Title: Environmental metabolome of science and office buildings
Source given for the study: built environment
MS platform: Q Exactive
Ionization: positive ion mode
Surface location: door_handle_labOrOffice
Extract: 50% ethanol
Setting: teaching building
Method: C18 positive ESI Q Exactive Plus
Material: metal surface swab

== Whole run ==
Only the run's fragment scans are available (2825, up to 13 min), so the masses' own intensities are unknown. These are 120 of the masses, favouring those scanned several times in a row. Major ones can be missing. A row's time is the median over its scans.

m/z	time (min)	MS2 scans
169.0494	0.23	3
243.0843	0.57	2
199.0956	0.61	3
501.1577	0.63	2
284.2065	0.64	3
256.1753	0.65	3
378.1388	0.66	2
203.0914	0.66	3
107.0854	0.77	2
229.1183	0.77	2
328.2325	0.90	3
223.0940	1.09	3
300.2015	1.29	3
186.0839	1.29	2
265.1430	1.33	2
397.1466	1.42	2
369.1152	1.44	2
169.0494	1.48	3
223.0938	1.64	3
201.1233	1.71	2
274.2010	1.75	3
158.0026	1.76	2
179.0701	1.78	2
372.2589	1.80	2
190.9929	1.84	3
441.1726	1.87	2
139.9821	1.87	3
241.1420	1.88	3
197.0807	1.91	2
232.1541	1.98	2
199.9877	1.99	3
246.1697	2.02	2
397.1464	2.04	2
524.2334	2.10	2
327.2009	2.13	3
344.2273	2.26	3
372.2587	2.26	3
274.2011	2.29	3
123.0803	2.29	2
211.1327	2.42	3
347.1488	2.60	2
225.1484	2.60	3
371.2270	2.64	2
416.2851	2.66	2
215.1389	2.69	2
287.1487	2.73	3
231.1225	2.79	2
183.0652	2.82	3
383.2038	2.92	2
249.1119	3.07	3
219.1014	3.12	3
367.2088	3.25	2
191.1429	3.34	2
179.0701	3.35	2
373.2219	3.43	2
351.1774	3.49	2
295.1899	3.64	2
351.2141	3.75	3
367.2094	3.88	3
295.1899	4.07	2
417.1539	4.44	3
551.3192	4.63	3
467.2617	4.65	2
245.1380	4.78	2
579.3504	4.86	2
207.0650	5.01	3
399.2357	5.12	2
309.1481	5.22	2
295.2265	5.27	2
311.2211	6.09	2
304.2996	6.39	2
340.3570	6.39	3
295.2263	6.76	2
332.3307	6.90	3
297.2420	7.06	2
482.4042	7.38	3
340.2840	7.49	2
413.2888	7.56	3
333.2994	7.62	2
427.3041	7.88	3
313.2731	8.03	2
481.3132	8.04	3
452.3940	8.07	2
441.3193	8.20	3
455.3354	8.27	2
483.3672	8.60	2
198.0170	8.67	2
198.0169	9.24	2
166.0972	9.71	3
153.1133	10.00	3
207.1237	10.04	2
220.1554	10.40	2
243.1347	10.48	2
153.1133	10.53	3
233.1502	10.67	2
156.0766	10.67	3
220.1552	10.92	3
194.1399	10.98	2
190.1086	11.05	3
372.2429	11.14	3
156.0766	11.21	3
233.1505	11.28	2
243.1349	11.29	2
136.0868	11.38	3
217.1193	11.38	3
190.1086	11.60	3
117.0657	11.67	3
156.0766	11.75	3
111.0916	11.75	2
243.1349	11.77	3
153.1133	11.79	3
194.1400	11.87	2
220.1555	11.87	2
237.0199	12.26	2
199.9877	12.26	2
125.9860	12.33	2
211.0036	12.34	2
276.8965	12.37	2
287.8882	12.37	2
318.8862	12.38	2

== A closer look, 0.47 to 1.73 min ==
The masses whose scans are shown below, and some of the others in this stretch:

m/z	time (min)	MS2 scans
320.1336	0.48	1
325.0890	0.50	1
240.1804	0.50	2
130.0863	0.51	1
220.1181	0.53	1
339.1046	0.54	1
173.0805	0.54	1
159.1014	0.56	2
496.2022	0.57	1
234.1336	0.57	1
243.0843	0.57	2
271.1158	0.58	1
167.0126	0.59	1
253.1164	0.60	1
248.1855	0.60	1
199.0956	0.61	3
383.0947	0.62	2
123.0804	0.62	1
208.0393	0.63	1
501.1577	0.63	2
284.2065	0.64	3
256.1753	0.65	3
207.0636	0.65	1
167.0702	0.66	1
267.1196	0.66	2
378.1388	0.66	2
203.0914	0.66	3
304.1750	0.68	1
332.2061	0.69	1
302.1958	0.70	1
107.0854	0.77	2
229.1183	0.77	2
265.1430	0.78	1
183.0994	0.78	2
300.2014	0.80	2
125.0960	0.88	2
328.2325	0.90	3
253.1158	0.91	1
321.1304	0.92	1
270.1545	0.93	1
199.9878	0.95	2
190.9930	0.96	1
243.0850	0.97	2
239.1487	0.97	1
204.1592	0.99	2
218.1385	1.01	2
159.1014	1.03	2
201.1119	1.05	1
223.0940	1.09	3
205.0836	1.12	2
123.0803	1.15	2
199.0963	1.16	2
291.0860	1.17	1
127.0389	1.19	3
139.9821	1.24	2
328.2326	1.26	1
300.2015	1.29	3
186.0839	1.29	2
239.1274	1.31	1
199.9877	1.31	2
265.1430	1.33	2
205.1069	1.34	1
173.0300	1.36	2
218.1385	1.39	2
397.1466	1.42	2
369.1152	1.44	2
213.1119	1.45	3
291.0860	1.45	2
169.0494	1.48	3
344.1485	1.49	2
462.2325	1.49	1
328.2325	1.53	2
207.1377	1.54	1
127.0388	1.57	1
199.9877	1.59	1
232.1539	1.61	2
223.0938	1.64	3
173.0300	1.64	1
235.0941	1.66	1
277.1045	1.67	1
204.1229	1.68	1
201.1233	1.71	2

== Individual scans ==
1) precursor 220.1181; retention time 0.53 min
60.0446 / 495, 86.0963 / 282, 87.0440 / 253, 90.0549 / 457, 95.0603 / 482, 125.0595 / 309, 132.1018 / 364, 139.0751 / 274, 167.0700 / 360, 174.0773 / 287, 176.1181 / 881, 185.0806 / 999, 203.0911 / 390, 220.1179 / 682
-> The ion is C9H18NO5+. This scan alone may not settle the call.
Annotated peaks:
- m/z 87.0440 C4H7O2+ (loss of C5H11NO3)
- m/z 125.0595 C7H9O2+
- m/z 139.0751 C8H11O2+
- m/z 167.0700 C9H11O3+ (loss of 2 H2O + NH3)
- m/z 185.0806 C9H13O4+ (loss of H2O + NH3)
- m/z 203.0911 C9H15O5+ (loss of NH3)
- m/z 220.1179 C9H18NO5+ (precursor)

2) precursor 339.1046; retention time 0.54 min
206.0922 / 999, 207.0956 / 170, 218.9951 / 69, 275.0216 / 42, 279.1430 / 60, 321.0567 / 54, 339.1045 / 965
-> The ion is C14H20NaO8+. Another ion of the same compound would help confirm this.

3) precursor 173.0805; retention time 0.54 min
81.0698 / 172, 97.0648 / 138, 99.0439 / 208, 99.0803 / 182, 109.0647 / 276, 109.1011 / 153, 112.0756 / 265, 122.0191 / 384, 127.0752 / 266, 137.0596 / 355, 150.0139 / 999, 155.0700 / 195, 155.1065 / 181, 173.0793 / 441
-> The ion is C8H13O4+.
Annotated peaks:
- m/z 81.0698 C6H9+ (loss of C2H4O4)
- m/z 97.0648 C6H9O+ (loss of C2H4O3)
- m/z 99.0439 C5H7O2+ (loss of C3H6O2)
- m/z 99.0803 C6H11O+ (loss of C2H2O3)
- m/z 109.0647 C7H9O+ (loss of CH2O2 + H2O)
- m/z 127.0752 C7H11O2+ (loss of CH2O2)
- m/z 137.0596 C8H9O2+ (loss of 2 H2O)
- m/z 155.0700 C8H11O3+ (loss of H2O)
- m/z 173.0793 C8H13O4+ (precursor)

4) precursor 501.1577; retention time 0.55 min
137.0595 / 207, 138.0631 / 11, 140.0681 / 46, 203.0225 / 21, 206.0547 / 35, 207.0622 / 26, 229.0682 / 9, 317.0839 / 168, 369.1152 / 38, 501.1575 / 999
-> Tentatively COc1cc(OC)c(OC2OC(COC3OCC(O)(CO)C3O)C(O)C(O)C2O)c(OC)c1 or a related isomer (C20H30O13, [M+Na]+).
Annotated peaks:
- m/z 137.0595 C8H9O2+
- m/z 206.0547 C9H11NaO4+•
- m/z 207.0622 C9H12NaO4+
- m/z 229.0682 C8H14NaO6+
- m/z 317.0839 C11H18NaO9+ (loss of C9H12O4)
- m/z 369.1152 C15H22NaO9+ (loss of C5H8O4)
- m/z 501.1575 C20H30NaO13+ (precursor)

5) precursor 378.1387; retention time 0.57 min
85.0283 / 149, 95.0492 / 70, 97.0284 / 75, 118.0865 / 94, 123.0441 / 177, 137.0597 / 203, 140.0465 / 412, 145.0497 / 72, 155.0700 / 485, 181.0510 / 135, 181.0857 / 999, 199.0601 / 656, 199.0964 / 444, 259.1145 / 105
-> The ion is C15H24NO10+.
Annotated peaks:
- m/z 85.0283 C4H5O2+
- m/z 95.0492 C6H7O+
- m/z 97.0284 C5H5O2+
- m/z 123.0441 C7H7O2+
- m/z 137.0597 C8H9O2+
- m/z 140.0465 C7H8O3+•
- m/z 145.0497 C6H9O4+
- m/z 155.0700 C8H11O3+
- m/z 181.0857 C10H13O3+ (loss of C5H11NO7)
- m/z 199.0601 C9H11O5+ (loss of C6H13NO5)
- m/z 199.0964 C10H15O4+ (loss of C5H9NO6)

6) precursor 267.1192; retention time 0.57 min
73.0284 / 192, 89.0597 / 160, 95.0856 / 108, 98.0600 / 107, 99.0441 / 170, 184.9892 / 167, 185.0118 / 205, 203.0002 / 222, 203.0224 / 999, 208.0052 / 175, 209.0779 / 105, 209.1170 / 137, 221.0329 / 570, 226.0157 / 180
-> By mass alone: 99.0441 C5H7O2+, 98.0600 C5H8NO+, 95.0856 C7H11+, 89.0597 C4H9O2+, 73.0284 C3H5O2+.

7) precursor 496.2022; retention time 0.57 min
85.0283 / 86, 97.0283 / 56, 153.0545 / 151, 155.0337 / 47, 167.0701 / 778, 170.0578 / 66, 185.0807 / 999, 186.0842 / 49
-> Appears at about the same time as scan 4, and together they fit one molecule, C20H30O13, as [M+Na]+ there and [M+NH4]+ here. Going by this scan only: C20H30O13, [M+NH4]+: 2-[(3,4,5-trihydroxyoxan-2-yl)oxymethyl]-6-(3,4,5-trimethoxyphenoxy)oxane-3,4,5-triol or an isomer (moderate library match). COc1cc(OC2OC(COC3OCC(O)C(O)C3O)C(O)C(O)C2O)cc(OC)c1OC Alternative with the same formula: Kelampayoside A (COc1cc(OC2OC(COC3OCC(O)(CO)C3O)C(O)C(O)C2O)cc(OC)c1OC).
Annotated peaks:
- m/z 85.0283 C4H5O2+
- m/z 97.0283 C5H5O2+
- m/z 153.0545 C8H9O3+
- m/z 167.0701 C9H11O3+
- m/z 185.0807 C9H13O4+

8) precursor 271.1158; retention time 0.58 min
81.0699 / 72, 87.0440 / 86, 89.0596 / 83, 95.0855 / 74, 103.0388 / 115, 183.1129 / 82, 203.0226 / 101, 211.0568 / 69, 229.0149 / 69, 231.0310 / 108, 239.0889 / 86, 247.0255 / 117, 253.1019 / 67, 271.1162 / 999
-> Mass differences fit CH4O to 239.0889. By mass alone: 103.0388 C4H7O3+, 95.0855 C7H11+, 89.0596 C4H9O2+, 87.0440 C4H7O2+, 81.0699 C6H9+.

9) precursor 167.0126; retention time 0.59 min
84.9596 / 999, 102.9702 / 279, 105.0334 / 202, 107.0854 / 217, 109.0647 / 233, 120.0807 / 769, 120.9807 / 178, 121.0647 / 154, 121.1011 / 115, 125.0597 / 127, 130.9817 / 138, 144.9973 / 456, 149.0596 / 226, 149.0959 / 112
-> Reads as inorganic or metal-containing ion. This scan alone may not settle the call.

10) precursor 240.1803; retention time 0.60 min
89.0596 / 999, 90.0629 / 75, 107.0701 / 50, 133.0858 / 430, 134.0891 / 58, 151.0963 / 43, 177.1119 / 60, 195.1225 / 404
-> Likely 3,6,9,12-Tetraoxatetradecan-1-ol, CCOCCOCCOCCOCCO (C10H22O5, [M+NH4]+).
Annotated peaks:
- m/z 89.0596 C4H9O2+
- m/z 107.0701 C4H11O3+ (piece *OCCOCCO)
- m/z 151.0963 C6H15O4+ (piece *OCCOCCOCCO)
- m/z 177.1119 C8H17O4+
- m/z 195.1225 C8H19O5+ (loss of C2H7N)
Candidates for C10H22O5 [M+NH4]+, with the chance of each:
- 3,6,9,12-Tetraoxatetradecan-1-ol, CCOCCOCCOCCOCCO, p=0.75
- something else, p=0.25

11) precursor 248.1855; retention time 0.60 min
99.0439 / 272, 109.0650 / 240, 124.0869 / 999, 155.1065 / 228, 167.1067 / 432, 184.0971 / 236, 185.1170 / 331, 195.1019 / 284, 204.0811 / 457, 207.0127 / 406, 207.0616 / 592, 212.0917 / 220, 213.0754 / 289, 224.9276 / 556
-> Ion formula probably C12H26NO4+.

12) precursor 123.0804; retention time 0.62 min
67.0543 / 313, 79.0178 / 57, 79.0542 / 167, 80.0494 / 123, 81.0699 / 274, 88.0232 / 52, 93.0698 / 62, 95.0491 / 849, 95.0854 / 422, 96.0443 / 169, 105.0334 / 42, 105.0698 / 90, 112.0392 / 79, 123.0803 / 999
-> Likely formula C8H10O ([M+H]+, ion C8H11O+).
Annotated peaks:
- m/z 67.0543 C5H7+ (loss of C3H4O)
- m/z 79.0178 C5H3O+ (loss of C3H8)
- m/z 79.0542 C6H7+ (loss of C2H4O)
- m/z 81.0699 C6H9+ (loss of C2H2O)
- m/z 93.0698 C7H9+ (loss of CH2O)
- m/z 95.0491 C6H7O+ (loss of C2H4)
- m/z 95.0854 C7H11+ (loss of CO)
- m/z 105.0698 C8H9+ (loss of H2O)
- m/z 123.0803 C8H11O+ (precursor)

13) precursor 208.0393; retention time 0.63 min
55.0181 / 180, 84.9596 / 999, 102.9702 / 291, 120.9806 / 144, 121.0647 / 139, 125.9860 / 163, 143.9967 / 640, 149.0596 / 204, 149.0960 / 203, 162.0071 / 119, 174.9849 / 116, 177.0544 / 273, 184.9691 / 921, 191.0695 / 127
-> By mass alone: 55.0181 C3H3O+.

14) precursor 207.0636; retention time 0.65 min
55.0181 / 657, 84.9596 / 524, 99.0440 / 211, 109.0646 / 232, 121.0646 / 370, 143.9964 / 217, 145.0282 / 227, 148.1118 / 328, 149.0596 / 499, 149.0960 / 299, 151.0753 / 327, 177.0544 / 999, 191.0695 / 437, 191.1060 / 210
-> Ion formula probably C11H11O4+.
Annotated peaks:
- m/z 55.0181 C3H3O+ (loss of C8H8O3)
- m/z 99.0440 C5H7O2+ (loss of C6H4O2)
- m/z 109.0646 C7H9O+ (loss of C4H2O3)
- m/z 121.0646 C8H9O+ (loss of C3H2O3)
- m/z 145.0282 C9H5O2+ (loss of C2H6O2)
- m/z 149.0596 C9H9O2+ (loss of C2H2O2)
- m/z 151.0753 C9H11O2+ (loss of C2O2)
- m/z 177.0544 C10H9O3+ (loss of CH2O)

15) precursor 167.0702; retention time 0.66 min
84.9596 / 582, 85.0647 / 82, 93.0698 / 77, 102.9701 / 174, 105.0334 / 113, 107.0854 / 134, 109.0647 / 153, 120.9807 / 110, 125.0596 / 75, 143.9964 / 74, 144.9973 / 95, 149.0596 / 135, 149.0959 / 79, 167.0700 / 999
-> Likely formula C9H10O3 ([M+H]+, ion C9H11O3+).

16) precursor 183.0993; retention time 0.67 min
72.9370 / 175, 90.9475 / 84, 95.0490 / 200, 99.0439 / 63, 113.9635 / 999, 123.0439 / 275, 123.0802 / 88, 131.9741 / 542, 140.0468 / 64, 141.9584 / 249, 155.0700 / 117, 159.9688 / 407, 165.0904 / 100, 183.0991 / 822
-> Ion formula probably C6H11N6O+. This scan alone may not settle the call. Much of the strong signal is not assigned to this ion.

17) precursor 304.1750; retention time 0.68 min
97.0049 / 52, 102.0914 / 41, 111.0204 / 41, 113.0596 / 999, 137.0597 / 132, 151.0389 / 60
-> Likely C=C(C)C(=O)OCCOCCOCCOC(=O)C(=C)C (C14H22O6, [M+NH4]+). Likely class: Carboxylic acids and derivatives.
Annotated peaks:
- m/z 113.0596 C6H9O2+ (piece *CCOC(=O)C(=C)C)
- m/z 137.0597 C8H9O2+
- m/z 151.0389 C8H7O3+
Candidates for C14H22O6 [M+NH4]+, with the chance of each:
- C=C(C)C(=O)OCCOCCOCCOC(=O)C(=C)C, p=0.74
- something else, p=0.26

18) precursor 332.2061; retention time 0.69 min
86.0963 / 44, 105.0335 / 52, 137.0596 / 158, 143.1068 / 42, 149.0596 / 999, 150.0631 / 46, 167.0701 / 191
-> Likely formula C16H26O6 ([M+NH4]+, ion C16H30NO6+). This scan alone may not settle the call.
Annotated peaks:
- m/z 105.0335 C7H5O+
- m/z 137.0596 C8H9O2+
- m/z 143.1068 C8H15O2+ (loss of C8H15NO4)
- m/z 149.0596 C9H9O2+
- m/z 167.0701 C9H11O3+

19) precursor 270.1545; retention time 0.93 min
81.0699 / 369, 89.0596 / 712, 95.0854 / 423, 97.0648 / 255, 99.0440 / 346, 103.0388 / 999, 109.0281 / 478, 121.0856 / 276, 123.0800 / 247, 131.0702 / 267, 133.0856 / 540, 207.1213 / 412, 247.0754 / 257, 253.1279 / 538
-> Ion formula probably C10H24NO7+.
Annotated peaks:
- m/z 81.0699 C6H9+
- m/z 89.0596 C4H9O2+ (loss of C6H15NO5)
- m/z 95.0854 C7H11+
- m/z 97.0648 C6H9O+
- m/z 99.0440 C5H7O2+
- m/z 103.0388 C4H7O3+
- m/z 109.0281 C6H5O2+
- m/z 121.0856 C5H13O3+ (loss of C5H11NO4)
- m/z 123.0800 C8H11O+
- m/z 131.0702 C6H11O3+
- m/z 133.0856 C6H13O3+ (loss of C4H11NO4)
- m/z 253.1279 C10H21O7+ (loss of NH3)

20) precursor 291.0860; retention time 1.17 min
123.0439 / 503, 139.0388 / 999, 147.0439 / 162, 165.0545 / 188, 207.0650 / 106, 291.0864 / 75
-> Putatively epicatechin (C15H14O6, [M+H]+): Oc1cc(O)c2c(c1)OC(c1ccc(O)c(O)c1)C(O)C2 Alternative with the same formula: 3`,4,4`,5,7-Pentahydroxyflavan (Oc1cc(O)c2c(c1)OC(c1ccc(O)c(O)c1)CC2O).
Annotated peaks:
- m/z 123.0439 C7H7O2+ (loss of C8H8O4)
- m/z 139.0388 C7H7O3+ (loss of C8H8O3)
- m/z 147.0439 C9H7O2+ (loss of C6H8O4)
- m/z 165.0545 C9H9O3+ (loss of C6H6O3)
- m/z 207.0650 C11H11O4+ (loss of C4H4O2)
- m/z 291.0864 C15H15O6+ (precursor)

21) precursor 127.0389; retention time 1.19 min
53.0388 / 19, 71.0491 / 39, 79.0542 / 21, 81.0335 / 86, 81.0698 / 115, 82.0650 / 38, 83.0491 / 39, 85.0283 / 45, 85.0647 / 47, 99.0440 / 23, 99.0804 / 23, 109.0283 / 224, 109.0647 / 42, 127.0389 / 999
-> The ion is C6H7O3+.
Annotated peaks:
- m/z 53.0388 C4H5+ (loss of C2H2O3)
- m/z 71.0491 C4H7O+ (loss of C2O2)
- m/z 81.0335 C5H5O+ (loss of CH2O2)
- m/z 83.0491 C5H7O+ (loss of CO2)
- m/z 85.0283 C4H5O2+ (loss of C2H2O)
- m/z 99.0440 C5H7O2+ (loss of CO)
- m/z 109.0283 C6H5O2+ (loss of H2O)
- m/z 127.0389 C6H7O3+ (precursor)

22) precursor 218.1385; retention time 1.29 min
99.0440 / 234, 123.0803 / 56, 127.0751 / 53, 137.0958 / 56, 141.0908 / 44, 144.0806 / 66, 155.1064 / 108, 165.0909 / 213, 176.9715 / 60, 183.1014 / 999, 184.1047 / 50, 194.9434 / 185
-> The ion is C10H20NO4+.
Annotated peaks:
- m/z 99.0440 C5H7O2+ (loss of C5H13NO2)
- m/z 123.0803 C8H11O+
- m/z 127.0751 C7H11O2+ (loss of C3H9NO2)
- m/z 137.0958 C9H13O+
- m/z 141.0908 C8H13O2+ (loss of C2H7NO2)
- m/z 155.1064 C9H15O2+ (loss of CH5NO2)
- m/z 165.0909 C10H13O2+ (loss of 2 H2O + NH3)
- m/z 183.1014 C10H15O3+ (loss of H2O + NH3)

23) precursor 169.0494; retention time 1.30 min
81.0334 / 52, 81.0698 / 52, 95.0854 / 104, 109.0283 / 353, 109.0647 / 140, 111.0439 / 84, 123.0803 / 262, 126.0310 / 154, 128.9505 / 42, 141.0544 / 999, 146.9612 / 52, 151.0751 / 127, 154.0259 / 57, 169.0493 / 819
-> Likely formula C8H8O4 ([M+H]+, ion C8H9O4+).
Annotated peaks:
- m/z 81.0334 C5H5O+ (loss of C3H4O3)
- m/z 81.0698 C6H9+ (loss of C2O4)
- m/z 109.0283 C6H5O2+ (loss of C2H4O2)
- m/z 111.0439 C6H7O2+ (loss of C2H2O2)
- m/z 126.0310 C6H6O3+•
- m/z 141.0544 C7H9O3+ (loss of CO)
- m/z 169.0493 C8H9O4+ (precursor)
Candidates for C8H8O4 [M+H]+, with the chance of each:
- 2,6-Dimethoxyquinone, COC1=CC(=O)C=C(OC)C1=O, p=0.18
- 2,5-Dimethoxy-1,4-benzoquinone, COC1=CC(=O)C(OC)=CC1=O, p=0.14
- 4,5-dimethoxycyclohexa-3,5-diene-1,2-dione, COC1=CC(=O)C(=O)C=C1OC, p=0.05
- 3,5-dimethoxycyclohexa-3,5-diene-1,2-dione, COC1=CC(=O)C(=O)C(OC)=C1, p=0.04
- something else, p=0.59

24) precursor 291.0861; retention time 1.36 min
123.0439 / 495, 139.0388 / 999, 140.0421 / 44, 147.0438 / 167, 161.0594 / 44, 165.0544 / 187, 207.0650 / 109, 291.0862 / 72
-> [M+H]+, C15H14O6, Oc1cc(O)c2c(c1)OC(c1ccc(O)c(O)c1)C(O)C2, epicatechin [level 2] The isomer 3`,4,4`,5,7-Pentahydroxyflavan (Oc1cc(O)c2c(c1)OC(c1ccc(O)c(O)c1)CC2O) fits about as well.
Annotated peaks:
- m/z 123.0439 C7H7O2+ (loss of C8H8O4)
- m/z 139.0388 C7H7O3+ (loss of C8H8O3)
- m/z 147.0438 C9H7O2+ (loss of C6H8O4)
- m/z 161.0594 C10H9O2+ (loss of C5H6O4)
- m/z 165.0544 C9H9O3+ (loss of C6H6O3)
- m/z 207.0650 C11H11O4+ (loss of C4H4O2)
- m/z 291.0862 C15H15O6+ (precursor)

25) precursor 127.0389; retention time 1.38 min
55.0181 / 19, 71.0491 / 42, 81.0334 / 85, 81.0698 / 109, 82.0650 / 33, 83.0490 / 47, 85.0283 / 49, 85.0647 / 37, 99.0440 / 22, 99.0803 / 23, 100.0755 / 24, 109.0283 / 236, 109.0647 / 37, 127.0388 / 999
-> The ion is C6H7O3+.
Annotated peaks:
- m/z 55.0181 C3H3O+ (loss of C3H4O2)
- m/z 71.0491 C4H7O+ (loss of C2O2)
- m/z 81.0334 C5H5O+ (loss of CH2O2)
- m/z 83.0490 C5H7O+ (loss of CO2)
- m/z 85.0283 C4H5O2+ (loss of C2H2O)
- m/z 99.0440 C5H7O2+ (loss of CO)
- m/z 109.0283 C6H5O2+ (loss of H2O)
- m/z 127.0388 C6H7O3+ (precursor)

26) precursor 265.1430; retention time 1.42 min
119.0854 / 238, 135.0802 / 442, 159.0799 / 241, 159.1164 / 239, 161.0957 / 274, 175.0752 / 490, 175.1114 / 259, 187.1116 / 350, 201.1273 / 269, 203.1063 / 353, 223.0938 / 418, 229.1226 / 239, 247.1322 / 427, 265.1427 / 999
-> Precursor ion composition C15H21O4+; no structure assigned.
Annotated peaks:
- m/z 119.0854 C9H11+ (loss of C6H10O4)
- m/z 135.0802 C9H11O+ (loss of C6H10O3)
- m/z 159.0799 C11H11O+ (loss of C4H10O3)
- m/z 159.1164 C12H15+ (loss of C3H6O4)
- m/z 161.0957 C11H13O+ (loss of C4H8O3)
- m/z 175.0752 C11H11O2+ (loss of C4H10O2)
- m/z 175.1114 C12H15O+ (loss of C3H6O3)
- m/z 187.1116 C13H15O+ (loss of C2H6O3)
- m/z 201.1273 C14H17O+ (loss of CH2O2 + H2O)
- m/z 203.1063 C13H15O2+ (loss of C2H6O2)
- m/z 229.1226 C15H17O2+ (loss of 2 H2O)
- m/z 247.1322 C15H19O3+ (loss of H2O)
- m/z 265.1427 C15H21O4+ (precursor)

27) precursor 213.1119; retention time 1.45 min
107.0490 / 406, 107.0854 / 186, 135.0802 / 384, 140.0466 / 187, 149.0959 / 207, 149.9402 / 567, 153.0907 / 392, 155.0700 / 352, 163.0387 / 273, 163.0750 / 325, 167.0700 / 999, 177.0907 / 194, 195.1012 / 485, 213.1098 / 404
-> Likely formula C11H16O4 ([M+H]+, ion C11H17O4+).
Annotated peaks:
- m/z 107.0490 C7H7O+ (loss of C4H10O3)
- m/z 107.0854 C8H11+ (loss of C3H6O4)
- m/z 135.0802 C9H11O+ (loss of C2H6O3)
- m/z 140.0466 C7H8O3+•
- m/z 149.0959 C10H13O+ (loss of CH2O2 + H2O)
- m/z 153.0907 C9H13O2+ (loss of C2H4O2)
- m/z 155.0700 C8H11O3+ (loss of C3H6O)
- m/z 163.0750 C10H11O2+
- m/z 167.0700 C9H11O3+ (loss of C2H6O)
- m/z 177.0907 C11H13O2+ (loss of 2 H2O)
- m/z 195.1012 C11H15O3+ (loss of H2O)
- m/z 213.1098 C11H17O4+ (precursor)

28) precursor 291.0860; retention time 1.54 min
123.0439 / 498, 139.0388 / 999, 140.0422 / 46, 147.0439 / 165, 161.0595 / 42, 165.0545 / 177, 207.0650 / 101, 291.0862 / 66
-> [M+H]+, C15H14O6, Oc1cc(O)c2c(c1)OC(c1ccc(O)c(O)c1)C(O)C2, epicatechin [level 2] The spectrum does not separate it from 3`,4,4`,5,7-Pentahydroxyflavan (Oc1cc(O)c2c(c1)OC(c1ccc(O)c(O)c1)CC2O).
Annotated peaks:
- m/z 123.0439 C7H7O2+ (loss of C8H8O4)
- m/z 139.0388 C7H7O3+ (loss of C8H8O3)
- m/z 147.0439 C9H7O2+ (loss of C6H8O4)
- m/z 161.0595 C10H9O2+ (loss of C5H6O4)
- m/z 165.0545 C9H9O3+ (loss of C6H6O3)
- m/z 207.0650 C11H11O4+ (loss of C4H4O2)
- m/z 291.0862 C15H15O6+ (precursor)

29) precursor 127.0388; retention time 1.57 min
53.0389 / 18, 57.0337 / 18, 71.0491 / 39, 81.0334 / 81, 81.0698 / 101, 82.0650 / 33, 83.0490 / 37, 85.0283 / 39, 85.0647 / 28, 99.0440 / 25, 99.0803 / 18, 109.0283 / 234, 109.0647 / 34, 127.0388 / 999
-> The ion is C6H7O3+.
Annotated peaks:
- m/z 53.0389 C4H5+ (loss of C2H2O3)
- m/z 57.0337 C3H5O+ (loss of C3H2O2)
- m/z 71.0491 C4H7O+ (loss of C2O2)
- m/z 81.0334 C5H5O+ (loss of CH2O2)
- m/z 83.0490 C5H7O+ (loss of CO2)
- m/z 85.0283 C4H5O2+ (loss of C2H2O)
- m/z 99.0440 C5H7O2+ (loss of CO)
- m/z 109.0283 C6H5O2+ (loss of H2O)
- m/z 127.0388 C6H7O3+ (precursor)

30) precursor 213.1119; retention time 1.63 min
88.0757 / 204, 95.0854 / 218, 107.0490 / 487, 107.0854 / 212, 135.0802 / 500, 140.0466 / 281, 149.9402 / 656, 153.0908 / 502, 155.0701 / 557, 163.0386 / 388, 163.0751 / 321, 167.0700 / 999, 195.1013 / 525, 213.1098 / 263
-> Likely formula C11H16O4 ([M+H]+, ion C11H17O4+).
Annotated peaks:
- m/z 95.0854 C7H11+ (loss of C4H6O4)
- m/z 107.0490 C7H7O+ (loss of C4H10O3)
- m/z 107.0854 C8H11+ (loss of C3H6O4)
- m/z 135.0802 C9H11O+ (loss of C2H6O3)
- m/z 140.0466 C7H8O3+•
- m/z 153.0908 C9H13O2+ (loss of C2H4O2)
- m/z 155.0701 C8H11O3+ (loss of C3H6O)
- m/z 163.0751 C10H11O2+
- m/z 167.0700 C9H11O3+ (loss of C2H6O)
- m/z 195.1013 C11H15O3+ (loss of H2O)
- m/z 213.1098 C11H17O4+ (precursor)

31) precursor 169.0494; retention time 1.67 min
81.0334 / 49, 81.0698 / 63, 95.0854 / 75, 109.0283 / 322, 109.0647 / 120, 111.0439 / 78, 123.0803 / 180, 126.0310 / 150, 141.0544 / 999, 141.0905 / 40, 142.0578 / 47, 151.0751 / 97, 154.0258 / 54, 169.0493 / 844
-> Likely formula C8H8O4 ([M+H]+, ion C8H9O4+).
Annotated peaks:
- m/z 81.0334 C5H5O+ (loss of C3H4O3)
- m/z 81.0698 C6H9+ (loss of C2O4)
- m/z 109.0283 C6H5O2+ (loss of C2H4O2)
- m/z 111.0439 C6H7O2+ (loss of C2H2O2)
- m/z 126.0310 C6H6O3+•
- m/z 141.0544 C7H9O3+ (loss of CO)
- m/z 169.0493 C8H9O4+ (precursor)
Candidates for C8H8O4 [M+H]+, with the chance of each:
- 2,6-Dimethoxyquinone, COC1=CC(=O)C=C(OC)C1=O, p=0.18
- 2,5-Dimethoxy-1,4-benzoquinone, COC1=CC(=O)C(OC)=CC1=O, p=0.14
- 4,5-dimethoxycyclohexa-3,5-diene-1,2-dione, COC1=CC(=O)C(=O)C=C1OC, p=0.05
- 3,5-dimethoxycyclohexa-3,5-diene-1,2-dione, COC1=CC(=O)C(=O)C(OC)=C1, p=0.04
- something else, p=0.59

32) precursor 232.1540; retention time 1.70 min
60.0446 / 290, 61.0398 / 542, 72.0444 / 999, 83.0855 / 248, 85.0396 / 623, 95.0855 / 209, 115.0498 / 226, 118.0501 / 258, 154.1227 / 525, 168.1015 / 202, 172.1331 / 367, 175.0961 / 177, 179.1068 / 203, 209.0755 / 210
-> The ion is C11H22NO4+.
Annotated peaks:
- m/z 60.0446 C2H6NO+ (loss of C9H16O3)
- m/z 72.0444 C3H6NO+ (loss of C8H16O3)
- m/z 83.0855 C6H11+ (loss of C5H11NO4)
- m/z 95.0855 C7H11+ (loss of C4H11NO4)
- m/z 118.0501 C4H8NO3+ (loss of C7H14O)
- m/z 154.1227 C9H16NO+ (loss of C2H6O3)
- m/z 168.1015 C9H14NO2+
- m/z 172.1331 C9H18NO2+ (loss of C2H4O2)
- m/z 175.0961 C8H15O4+ (loss of C3H7N)
- m/z 179.1068 C11H15O2+ (loss of 2 H2O + NH3)

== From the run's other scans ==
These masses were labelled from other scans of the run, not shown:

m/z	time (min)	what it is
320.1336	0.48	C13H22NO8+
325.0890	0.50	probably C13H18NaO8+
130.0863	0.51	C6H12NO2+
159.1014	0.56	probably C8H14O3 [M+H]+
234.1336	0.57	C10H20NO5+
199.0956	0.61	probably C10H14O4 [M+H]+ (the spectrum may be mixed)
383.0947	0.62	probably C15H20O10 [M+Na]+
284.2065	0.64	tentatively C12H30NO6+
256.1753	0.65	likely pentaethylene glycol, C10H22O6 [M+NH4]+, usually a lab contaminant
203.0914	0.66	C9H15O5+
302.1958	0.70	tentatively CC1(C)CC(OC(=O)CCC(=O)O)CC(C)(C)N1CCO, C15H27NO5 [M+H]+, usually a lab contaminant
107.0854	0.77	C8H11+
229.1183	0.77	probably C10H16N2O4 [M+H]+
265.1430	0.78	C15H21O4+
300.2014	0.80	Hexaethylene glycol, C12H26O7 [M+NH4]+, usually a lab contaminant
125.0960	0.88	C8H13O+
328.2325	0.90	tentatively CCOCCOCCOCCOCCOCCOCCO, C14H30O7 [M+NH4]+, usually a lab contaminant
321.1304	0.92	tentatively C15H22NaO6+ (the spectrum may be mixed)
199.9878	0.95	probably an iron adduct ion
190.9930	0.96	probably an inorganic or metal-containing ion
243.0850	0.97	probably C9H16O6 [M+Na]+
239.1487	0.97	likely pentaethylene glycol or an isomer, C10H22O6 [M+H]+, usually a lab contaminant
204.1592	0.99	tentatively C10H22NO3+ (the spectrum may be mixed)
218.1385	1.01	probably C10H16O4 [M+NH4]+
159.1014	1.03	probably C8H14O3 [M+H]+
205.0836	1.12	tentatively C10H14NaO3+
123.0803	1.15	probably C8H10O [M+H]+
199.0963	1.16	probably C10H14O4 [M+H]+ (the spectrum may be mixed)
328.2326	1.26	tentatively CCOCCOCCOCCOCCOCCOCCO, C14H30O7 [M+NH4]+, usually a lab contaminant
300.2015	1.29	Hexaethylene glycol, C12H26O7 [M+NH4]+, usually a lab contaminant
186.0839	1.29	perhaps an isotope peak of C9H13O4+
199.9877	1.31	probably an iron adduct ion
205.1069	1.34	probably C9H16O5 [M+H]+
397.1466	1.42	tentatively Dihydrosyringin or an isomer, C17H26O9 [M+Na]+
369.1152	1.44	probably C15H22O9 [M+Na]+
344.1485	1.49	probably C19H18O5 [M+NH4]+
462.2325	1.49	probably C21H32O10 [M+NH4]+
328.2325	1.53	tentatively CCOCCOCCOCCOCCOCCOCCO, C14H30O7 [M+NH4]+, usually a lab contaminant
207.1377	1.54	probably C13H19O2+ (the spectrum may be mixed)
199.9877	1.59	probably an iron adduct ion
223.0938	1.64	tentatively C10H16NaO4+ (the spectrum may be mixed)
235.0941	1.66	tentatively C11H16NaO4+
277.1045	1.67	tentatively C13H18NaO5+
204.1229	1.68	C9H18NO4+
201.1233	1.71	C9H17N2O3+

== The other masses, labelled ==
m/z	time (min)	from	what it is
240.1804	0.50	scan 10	likely 3,6,9,12-Tetraoxatetradecan-1-ol, C10H22O5 [M+NH4]+, usually a lab contaminant
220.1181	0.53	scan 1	probably C9H18NO5+
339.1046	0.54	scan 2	probably C14H20NaO8+
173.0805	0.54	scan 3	C8H13O4+
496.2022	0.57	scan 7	tentatively 2-[(3,4,5-trihydroxyoxan-2-yl)oxymethyl]-6-(3,4,5-trimethoxyphenoxy)oxane-3,4,5-triol or an isomer, C20H30O13 [M+NH4]+
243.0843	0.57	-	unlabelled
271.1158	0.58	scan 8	unlabelled
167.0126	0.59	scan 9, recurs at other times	probably an inorganic or metal-containing ion (perhaps background, or a peak's tail)
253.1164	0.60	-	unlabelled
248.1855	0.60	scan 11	tentatively C12H26NO4+
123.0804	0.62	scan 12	probably C8H10O [M+H]+
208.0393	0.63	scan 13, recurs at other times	unlabelled (perhaps background, or a peak's tail)
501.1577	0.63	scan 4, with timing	tentatively COc1cc(OC)c(OC2OC(COC3OCC(O)(CO)C3O)C(O)C(O)C2O)c(OC)c1 or an isomer, C20H30O13 [M+Na]+, though it may just be [M+Na]+ of the molecule that gives 496.2022 (C20H30O13)
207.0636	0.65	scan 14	tentatively C11H11O4+
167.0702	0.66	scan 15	probably C9H10O3 [M+H]+
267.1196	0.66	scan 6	unlabelled
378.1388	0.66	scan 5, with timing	probably [M+NH4]+ of the molecule that gives 383.0947 (C15H20O10)
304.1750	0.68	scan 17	likely C=C(C)C(=O)OCCOCCOCCOC(=O)C(=C)C, C14H22O6 [M+NH4]+, usually a lab contaminant
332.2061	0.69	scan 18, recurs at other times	probably C16H26O6 [M+NH4]+ (perhaps background, or a peak's tail)
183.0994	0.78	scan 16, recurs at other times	tentatively C6H11N6O+ (the spectrum may be mixed) (perhaps background, or a peak's tail)
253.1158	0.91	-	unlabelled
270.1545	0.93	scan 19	tentatively C10H24NO7+
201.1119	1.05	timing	probably [M+H]+ of the molecule that gives 218.1385 (C10H16O4)
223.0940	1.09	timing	probably [M+Na]+ of the molecule that gives 218.1385 (C10H16O4)
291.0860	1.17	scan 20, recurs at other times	putatively epicatechin or an isomer, C15H14O6 [M+H]+ (perhaps background, or a peak's tail)
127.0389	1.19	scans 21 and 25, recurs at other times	C6H7O3+ (perhaps background, or a peak's tail)
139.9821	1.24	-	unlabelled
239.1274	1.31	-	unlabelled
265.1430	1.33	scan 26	C15H21O4+
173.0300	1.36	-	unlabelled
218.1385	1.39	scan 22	C10H20NO4+
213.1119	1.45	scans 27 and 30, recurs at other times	probably C11H16O4 [M+H]+ (perhaps background, or a peak's tail)
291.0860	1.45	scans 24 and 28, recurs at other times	putatively epicatechin or an isomer, C15H14O6 [M+H]+ (perhaps background, or a peak's tail)
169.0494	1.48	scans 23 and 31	probably C8H8O4 [M+H]+
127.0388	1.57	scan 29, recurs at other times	C6H7O3+ (perhaps background, or a peak's tail)
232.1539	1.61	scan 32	C11H22NO4+
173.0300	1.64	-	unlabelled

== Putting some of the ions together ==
- At 0.62 min, 2 masses probably come from one molecule, C15H20O10: 383.0947 [M+Na]+ and 378.1388 [M+NH4]+.
- At 1.01 min, 3 masses probably come from one molecule, C10H16O4: 218.1385 [M+NH4]+, 201.1119 [M+H]+ and 223.0940 [M+Na]+.